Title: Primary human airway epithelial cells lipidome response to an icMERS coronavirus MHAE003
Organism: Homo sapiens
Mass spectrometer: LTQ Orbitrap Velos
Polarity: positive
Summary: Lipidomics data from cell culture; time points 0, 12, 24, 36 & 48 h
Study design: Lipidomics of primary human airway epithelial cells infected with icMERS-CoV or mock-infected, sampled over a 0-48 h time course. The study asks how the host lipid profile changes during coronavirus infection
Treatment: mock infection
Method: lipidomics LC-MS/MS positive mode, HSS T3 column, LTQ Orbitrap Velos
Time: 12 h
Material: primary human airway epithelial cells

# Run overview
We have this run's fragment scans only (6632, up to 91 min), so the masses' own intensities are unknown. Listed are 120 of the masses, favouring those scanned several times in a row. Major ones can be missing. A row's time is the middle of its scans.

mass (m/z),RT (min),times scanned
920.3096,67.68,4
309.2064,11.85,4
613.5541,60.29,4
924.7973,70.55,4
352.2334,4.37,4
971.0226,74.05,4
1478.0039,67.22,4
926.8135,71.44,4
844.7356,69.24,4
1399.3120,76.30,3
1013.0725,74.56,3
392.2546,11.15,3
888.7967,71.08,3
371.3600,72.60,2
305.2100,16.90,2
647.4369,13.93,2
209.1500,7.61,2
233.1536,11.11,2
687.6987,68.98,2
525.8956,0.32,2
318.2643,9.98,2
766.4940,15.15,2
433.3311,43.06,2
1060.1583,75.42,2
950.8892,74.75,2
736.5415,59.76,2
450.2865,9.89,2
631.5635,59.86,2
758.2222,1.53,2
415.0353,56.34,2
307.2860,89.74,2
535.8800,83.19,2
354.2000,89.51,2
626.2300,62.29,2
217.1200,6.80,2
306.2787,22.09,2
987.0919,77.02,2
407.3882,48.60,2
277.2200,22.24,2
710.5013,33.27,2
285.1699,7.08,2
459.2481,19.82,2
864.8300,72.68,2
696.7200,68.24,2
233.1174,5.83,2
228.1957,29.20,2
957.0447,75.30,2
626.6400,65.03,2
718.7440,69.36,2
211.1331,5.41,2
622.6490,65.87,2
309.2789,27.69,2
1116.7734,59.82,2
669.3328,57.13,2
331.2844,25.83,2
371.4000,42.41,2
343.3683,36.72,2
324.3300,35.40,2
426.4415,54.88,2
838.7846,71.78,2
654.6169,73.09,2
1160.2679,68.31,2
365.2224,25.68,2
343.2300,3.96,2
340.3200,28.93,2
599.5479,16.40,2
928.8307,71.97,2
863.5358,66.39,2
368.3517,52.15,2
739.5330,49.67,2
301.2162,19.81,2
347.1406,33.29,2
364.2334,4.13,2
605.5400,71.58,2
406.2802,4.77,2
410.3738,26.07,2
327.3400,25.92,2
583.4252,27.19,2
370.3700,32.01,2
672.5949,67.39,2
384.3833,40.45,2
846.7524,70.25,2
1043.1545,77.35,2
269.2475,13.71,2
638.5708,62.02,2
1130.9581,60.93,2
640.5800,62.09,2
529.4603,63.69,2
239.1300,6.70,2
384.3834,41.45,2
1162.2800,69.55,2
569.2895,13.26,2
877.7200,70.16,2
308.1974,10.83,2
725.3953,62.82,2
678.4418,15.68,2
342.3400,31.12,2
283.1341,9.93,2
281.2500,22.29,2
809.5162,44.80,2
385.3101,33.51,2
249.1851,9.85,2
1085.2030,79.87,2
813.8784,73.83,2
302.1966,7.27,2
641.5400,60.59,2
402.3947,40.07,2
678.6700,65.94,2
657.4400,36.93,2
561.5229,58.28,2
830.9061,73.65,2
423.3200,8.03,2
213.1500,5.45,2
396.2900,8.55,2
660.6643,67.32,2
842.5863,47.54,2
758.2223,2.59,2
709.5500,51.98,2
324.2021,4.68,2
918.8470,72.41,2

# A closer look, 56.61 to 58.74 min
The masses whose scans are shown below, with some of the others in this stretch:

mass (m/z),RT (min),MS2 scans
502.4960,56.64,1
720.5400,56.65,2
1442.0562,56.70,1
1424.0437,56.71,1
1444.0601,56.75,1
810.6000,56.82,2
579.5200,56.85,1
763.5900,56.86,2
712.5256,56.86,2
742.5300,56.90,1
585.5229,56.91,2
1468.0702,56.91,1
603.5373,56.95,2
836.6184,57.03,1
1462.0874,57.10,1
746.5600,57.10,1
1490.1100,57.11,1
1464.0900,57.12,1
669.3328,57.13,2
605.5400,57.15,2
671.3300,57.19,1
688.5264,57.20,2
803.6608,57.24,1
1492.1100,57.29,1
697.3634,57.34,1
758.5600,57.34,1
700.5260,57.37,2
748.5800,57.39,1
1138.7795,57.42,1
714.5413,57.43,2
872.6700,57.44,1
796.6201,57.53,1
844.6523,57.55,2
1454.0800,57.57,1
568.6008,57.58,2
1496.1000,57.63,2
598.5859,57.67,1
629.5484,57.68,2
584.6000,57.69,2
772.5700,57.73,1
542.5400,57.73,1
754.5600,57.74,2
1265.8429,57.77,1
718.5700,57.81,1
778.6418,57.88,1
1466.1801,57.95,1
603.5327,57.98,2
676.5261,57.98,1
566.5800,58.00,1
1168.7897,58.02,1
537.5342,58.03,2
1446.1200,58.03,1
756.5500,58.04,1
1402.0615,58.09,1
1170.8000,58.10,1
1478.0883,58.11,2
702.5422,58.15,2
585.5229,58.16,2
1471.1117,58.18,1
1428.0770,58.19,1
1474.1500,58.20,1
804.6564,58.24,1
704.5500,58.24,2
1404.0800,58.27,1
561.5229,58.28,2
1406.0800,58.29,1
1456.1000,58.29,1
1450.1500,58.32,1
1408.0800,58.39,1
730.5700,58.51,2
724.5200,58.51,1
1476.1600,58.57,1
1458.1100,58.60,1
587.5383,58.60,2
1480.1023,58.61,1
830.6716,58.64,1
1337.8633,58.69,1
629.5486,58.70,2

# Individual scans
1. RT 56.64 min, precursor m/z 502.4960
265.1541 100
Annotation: Best ion formula, uncertain: C34H64NO+. This ion alone may not settle the call.

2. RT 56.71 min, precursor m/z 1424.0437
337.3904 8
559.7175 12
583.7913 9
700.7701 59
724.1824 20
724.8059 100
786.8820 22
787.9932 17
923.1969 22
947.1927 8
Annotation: Best ion formula, uncertain: C80H149N2O14P2+. This ion alone may not settle the call. Some main peaks are unassigned, so the spectrum may be mixed.

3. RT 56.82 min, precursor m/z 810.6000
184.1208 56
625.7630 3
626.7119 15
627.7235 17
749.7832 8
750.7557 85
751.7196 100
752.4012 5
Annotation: Best ion formula, uncertain: C46H85NO8P+. A better scan would help confirm this. Some main peaks are unassigned, so the spectrum may be mixed.

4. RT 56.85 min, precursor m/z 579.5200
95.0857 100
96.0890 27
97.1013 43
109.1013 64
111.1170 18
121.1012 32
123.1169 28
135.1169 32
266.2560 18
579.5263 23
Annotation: Low-mass fragments fit 135.1169 C10H15+, 123.1169 C9H15+, 121.1012 C9H13+, 111.1170 C8H15+, 109.1013 C8H13+, 97.1013 C7H13+, 95.0857 C7H11+.

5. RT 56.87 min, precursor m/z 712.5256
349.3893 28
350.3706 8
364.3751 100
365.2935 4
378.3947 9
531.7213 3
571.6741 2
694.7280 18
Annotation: The ion is C40H75NO7P+. A better scan would help confirm this. Some main peaks are unassigned, so the spectrum may be mixed.

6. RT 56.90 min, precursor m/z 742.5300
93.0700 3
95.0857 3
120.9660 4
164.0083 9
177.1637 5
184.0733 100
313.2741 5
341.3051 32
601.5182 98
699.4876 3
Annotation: Best ion formula, uncertain: C41H77NO8P+. Class: Glycerophospholipids.
Assigned peaks: 177.1637: C13H21+ | 184.0733: C5H15NO4P+ | 313.2741: C19H37O3+ | 341.3051: C21H41O3+ | 601.5182: C39H69O4+

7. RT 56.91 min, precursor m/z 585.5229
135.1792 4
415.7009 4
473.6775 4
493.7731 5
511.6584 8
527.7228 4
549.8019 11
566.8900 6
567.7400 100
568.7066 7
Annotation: The ion is C39H69O3+. This ion alone may not settle the call. Some main peaks are unassigned, so the spectrum may be mixed.

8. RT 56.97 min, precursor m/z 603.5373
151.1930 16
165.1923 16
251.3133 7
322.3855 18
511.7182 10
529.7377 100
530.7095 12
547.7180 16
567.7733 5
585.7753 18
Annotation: The ion is C39H71O4+. A better scan would help confirm this.

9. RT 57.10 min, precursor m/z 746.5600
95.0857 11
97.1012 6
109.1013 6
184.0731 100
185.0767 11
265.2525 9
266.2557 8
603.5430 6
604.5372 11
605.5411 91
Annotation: Losses from the precursor: C2H8NO4P to 605.5411. Low-mass fragments fit 109.1013 C8H13+, 97.1012 C7H13+, 95.0857 C7H11+.

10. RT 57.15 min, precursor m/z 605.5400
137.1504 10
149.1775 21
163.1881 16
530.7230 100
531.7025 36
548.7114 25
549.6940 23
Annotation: Best ion formula, uncertain: C39H71O4+. What was isolated is the M+2 isotope of that ion.

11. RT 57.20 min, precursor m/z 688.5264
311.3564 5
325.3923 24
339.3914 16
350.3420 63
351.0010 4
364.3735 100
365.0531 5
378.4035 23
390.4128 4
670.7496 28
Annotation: The ion is C38H75NO7P+. A better scan would help confirm this.

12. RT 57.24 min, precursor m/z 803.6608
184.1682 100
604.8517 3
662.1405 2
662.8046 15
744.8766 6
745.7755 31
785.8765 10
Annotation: Best ion formula, uncertain: C45H92N2O7P+. A better scan would help confirm this.

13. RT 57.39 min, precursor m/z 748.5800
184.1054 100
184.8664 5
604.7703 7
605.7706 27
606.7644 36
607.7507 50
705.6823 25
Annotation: Best ion formula, uncertain: C41H83NO8P+. A better scan would help confirm this. Some main peaks are unassigned, so the spectrum may be mixed.

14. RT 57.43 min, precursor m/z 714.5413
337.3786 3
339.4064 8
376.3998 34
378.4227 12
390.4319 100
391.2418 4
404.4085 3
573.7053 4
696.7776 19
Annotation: The ion is C40H77NO7P+. A better scan would help confirm this. Some main peaks are unassigned, so the spectrum may be mixed.

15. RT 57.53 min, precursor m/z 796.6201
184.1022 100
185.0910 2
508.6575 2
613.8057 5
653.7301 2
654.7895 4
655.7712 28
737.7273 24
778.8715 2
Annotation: Best ion formula, uncertain: C46H87NO7P+.

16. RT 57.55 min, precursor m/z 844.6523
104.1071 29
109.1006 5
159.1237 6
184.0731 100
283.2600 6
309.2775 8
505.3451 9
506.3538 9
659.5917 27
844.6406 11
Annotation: Low-mass fragments fit 109.1006 C8H13+, 104.1071 C5H14NO+.

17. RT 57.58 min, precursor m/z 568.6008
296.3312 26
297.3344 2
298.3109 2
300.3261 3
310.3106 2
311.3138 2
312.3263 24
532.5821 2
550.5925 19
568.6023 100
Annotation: Likely formula C37H77NO2 ([M+H]+, ion C37H78NO2+).
Assigned peaks: 296.3312: C20H42N+ | 298.3109: C19H40NO+ | 300.3261: C19H42NO+ | 310.3106: C20H40NO+ | 312.3263: C20H42NO+ | 532.5821: C37H74N+ loss of 2 H2O | 550.5925: C37H76NO+ loss of H2O | 568.6023: precursor
Ranked candidates for C37H77NO2 [M+H]+: 1-[2-hydroxyoctadecyl(methyl)amino]octadecan-2-ol, CCCCCCCCCCCCCCCCC(O)CN(C)CC(O)CCCCCCCCCCCCCCCC, p=41% | CCCCCCCCCCCCCCCCCC[N+](C)([O-])CC(O)CCCCCCCCCCCCCCCC (in silico), p=6% | none of these, p=53%

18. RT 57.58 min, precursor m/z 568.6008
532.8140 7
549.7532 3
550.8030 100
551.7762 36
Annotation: The ion is C37H78NO2+. A better scan would help confirm this.

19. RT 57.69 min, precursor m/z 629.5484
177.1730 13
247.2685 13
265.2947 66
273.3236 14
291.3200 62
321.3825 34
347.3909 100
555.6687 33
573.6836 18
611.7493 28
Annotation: The ion is C41H73O4+. A better scan would help confirm this.

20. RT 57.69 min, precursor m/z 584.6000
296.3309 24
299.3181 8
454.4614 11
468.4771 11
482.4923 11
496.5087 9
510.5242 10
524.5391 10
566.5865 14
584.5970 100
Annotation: Best ion formula, uncertain: C37H78NO3+.
Assigned peaks: 296.3309: C20H42N+ | 454.4614: C29H60NO2+ | 468.4771: C30H62NO2+ | 482.4923: C31H64NO2+ | 496.5087: C32H66NO2+ loss of C5H12O | 510.5242: C33H68NO2+ loss of C4H10O | 524.5391: C34H70NO2+ loss of C3H8O | 566.5865: C37H76NO2+ loss of H2O | 584.5970: precursor

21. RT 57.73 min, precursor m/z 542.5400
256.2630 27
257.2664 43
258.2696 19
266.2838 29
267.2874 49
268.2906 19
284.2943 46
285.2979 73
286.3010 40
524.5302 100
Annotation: Losses from the precursor: H2O to 524.5302.

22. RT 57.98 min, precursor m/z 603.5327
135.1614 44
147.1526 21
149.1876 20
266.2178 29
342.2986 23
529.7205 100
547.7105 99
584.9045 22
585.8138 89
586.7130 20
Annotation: The ion is C39H71O4+. A better scan would help confirm this.

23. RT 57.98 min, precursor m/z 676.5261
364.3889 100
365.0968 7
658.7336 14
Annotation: Best ion formula, uncertain: C37H75NO7P+. A better scan would help confirm this. Some main peaks are unassigned, so the spectrum may be mixed.

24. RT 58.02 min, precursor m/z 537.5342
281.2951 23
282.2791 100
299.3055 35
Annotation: Likely N-[2-(hexadecanoylamino)ethyl]hexadecanamide, CCCCCCCCCCCCCCCC(=O)NCCNC(=O)CCCCCCCCCCCCCCC or a close isomer (C34H68N2O2, [M+H]+). Class: Fatty Acyls.
Assigned peaks: 281.2951: C18H37N2+ | 282.2791: C18H36NO+ | 299.3055: C18H39N2O+

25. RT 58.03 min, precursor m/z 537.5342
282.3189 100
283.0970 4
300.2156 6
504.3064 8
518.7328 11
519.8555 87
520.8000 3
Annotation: The ion is C34H69N2O2+. A better scan would help confirm this. Some main peaks are unassigned, so the spectrum may be mixed.

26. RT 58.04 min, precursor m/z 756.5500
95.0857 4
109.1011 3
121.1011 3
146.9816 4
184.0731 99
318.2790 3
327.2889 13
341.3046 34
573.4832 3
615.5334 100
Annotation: The ion is C42H79NO8P+. Class: Glycerophospholipids.
Assigned peaks: 184.0731: C5H15NO4P+ | 327.2889: C20H39O3+ | 341.3046: C21H41O3+ | 615.5334: C40H71O4+

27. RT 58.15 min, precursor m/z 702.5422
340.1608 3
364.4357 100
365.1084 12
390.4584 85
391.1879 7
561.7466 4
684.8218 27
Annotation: Best ion formula, uncertain: C39H77NO7P+. Some main peaks are unassigned, so the spectrum may be mixed.

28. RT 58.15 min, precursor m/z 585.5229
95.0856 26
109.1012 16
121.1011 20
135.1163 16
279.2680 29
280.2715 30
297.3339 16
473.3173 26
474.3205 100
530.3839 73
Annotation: Low-mass fragments fit 135.1163 C10H15+, 121.1011 C9H13+, 109.1012 C8H13+, 95.0856 C7H11+.

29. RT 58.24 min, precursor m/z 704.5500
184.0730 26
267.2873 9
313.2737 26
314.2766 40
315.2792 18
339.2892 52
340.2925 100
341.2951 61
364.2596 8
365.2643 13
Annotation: Not annotated.

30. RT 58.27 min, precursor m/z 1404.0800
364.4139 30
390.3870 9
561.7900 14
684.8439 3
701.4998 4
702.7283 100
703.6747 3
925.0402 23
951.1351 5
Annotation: The ion is C78H153N2O14P2+. This ion alone may not settle the call. Some main peaks are unassigned, so the spectrum may be mixed.

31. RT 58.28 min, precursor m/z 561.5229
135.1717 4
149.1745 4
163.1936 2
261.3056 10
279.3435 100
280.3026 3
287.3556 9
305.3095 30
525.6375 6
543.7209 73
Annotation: Best ion formula, uncertain: C37H69O3+. A better scan would help confirm this. Some main peaks are unassigned, so the spectrum may be mixed.

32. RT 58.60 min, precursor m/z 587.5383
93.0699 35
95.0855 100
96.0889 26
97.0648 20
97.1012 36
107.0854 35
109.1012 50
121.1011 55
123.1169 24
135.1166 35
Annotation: Best ion formula, uncertain: C39H71O3+.
Assigned peaks: 93.0699: C7H9+ | 95.0855: C7H11+ | 97.0648: C6H9O+ | 97.1012: C7H13+ | 107.0854: C8H11+ | 109.1012: C8H13+ | 121.1011: C9H13+ | 123.1169: C9H15+ | 135.1166: C10H15+

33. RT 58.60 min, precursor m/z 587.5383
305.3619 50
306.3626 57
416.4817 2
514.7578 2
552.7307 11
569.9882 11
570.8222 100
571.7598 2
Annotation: Best ion formula, uncertain: C39H71O3+. A better scan would help confirm this. Some main peaks are unassigned, so the spectrum may be mixed.

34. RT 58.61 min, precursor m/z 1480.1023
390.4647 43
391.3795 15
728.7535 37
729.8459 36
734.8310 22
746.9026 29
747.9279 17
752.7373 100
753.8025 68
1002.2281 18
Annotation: Best ion formula, uncertain: C84H157N2O14P2+. This ion alone may not settle the call. Some main peaks are unassigned, so the spectrum may be mixed.

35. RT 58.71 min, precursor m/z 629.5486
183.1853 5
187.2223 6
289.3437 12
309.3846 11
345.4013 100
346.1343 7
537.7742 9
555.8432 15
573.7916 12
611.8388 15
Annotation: Best ion formula, uncertain: C41H73O4+.

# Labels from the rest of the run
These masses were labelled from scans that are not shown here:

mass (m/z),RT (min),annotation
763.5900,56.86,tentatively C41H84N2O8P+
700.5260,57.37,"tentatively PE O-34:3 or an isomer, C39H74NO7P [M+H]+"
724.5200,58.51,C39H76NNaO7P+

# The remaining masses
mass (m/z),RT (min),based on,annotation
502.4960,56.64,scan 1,tentatively C34H64NO+
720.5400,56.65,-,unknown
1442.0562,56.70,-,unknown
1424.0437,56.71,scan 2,tentatively C80H149N2O14P2+ (the spectrum may be mixed)
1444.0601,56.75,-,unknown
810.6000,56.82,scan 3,tentatively C46H85NO8P+ (the spectrum may be mixed)
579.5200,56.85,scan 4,unknown
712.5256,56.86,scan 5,probably C40H75NO7P+ (the spectrum may be mixed)
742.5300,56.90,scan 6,tentatively C41H77NO8P+
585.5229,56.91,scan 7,probably C39H69O3+ (the spectrum may be mixed)
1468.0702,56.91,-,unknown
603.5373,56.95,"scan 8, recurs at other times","probably C39H71O4+ (perhaps background, or a peak's tail)"
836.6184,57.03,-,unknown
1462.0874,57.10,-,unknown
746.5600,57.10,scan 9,unknown
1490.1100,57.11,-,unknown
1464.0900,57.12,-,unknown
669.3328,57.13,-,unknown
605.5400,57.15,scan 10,perhaps an isotope peak of C39H71O4+
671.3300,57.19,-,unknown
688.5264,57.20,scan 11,probably C38H75NO7P+
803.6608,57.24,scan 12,tentatively C45H92N2O7P+
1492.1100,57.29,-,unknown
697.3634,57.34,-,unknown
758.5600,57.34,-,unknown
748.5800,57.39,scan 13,tentatively C41H83NO8P+ (the spectrum may be mixed)
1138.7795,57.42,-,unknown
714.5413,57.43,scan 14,probably C40H77NO7P+ (the spectrum may be mixed)
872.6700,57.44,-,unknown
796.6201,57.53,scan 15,tentatively C46H87NO7P+
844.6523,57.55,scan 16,unknown
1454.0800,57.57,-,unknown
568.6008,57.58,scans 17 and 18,probably C37H77NO2 [M+H]+
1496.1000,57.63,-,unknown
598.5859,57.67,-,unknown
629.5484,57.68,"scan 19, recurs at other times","probably C41H73O4+ (perhaps background, or a peak's tail)"
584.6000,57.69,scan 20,tentatively C37H78NO3+
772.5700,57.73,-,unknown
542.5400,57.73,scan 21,unknown
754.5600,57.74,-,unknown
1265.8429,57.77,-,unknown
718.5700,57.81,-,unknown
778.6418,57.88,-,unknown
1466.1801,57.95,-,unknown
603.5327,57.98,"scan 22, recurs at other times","probably C39H71O4+ (perhaps background, or a peak's tail)"
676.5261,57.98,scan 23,tentatively C37H75NO7P+ (the spectrum may be mixed)
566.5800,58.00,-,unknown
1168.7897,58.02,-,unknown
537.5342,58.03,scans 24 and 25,"likely N-[2-(hexadecanoylamino)ethyl]hexadecanamide or an isomer, C34H68N2O2 [M+H]+, usually a lab contaminant"
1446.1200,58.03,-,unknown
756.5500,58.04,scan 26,C42H79NO8P+
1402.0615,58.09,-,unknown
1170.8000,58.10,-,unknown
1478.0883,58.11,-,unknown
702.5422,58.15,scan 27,tentatively C39H77NO7P+ (the spectrum may be mixed)
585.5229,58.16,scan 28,unknown
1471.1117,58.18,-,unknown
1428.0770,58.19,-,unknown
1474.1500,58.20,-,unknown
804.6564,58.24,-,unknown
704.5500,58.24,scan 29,unknown
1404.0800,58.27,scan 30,probably C78H153N2O14P2+ (the spectrum may be mixed)
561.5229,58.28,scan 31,tentatively C37H69O3+ (the spectrum may be mixed)
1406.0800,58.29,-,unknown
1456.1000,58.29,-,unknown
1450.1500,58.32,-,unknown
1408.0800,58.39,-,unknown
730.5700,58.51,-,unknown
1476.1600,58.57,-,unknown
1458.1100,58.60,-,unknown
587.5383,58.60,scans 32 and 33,tentatively C39H71O3+
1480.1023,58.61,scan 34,tentatively C84H157N2O14P2+ (the spectrum may be mixed)
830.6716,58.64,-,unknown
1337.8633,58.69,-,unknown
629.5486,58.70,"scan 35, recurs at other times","tentatively C41H73O4+ (perhaps background, or a peak's tail)"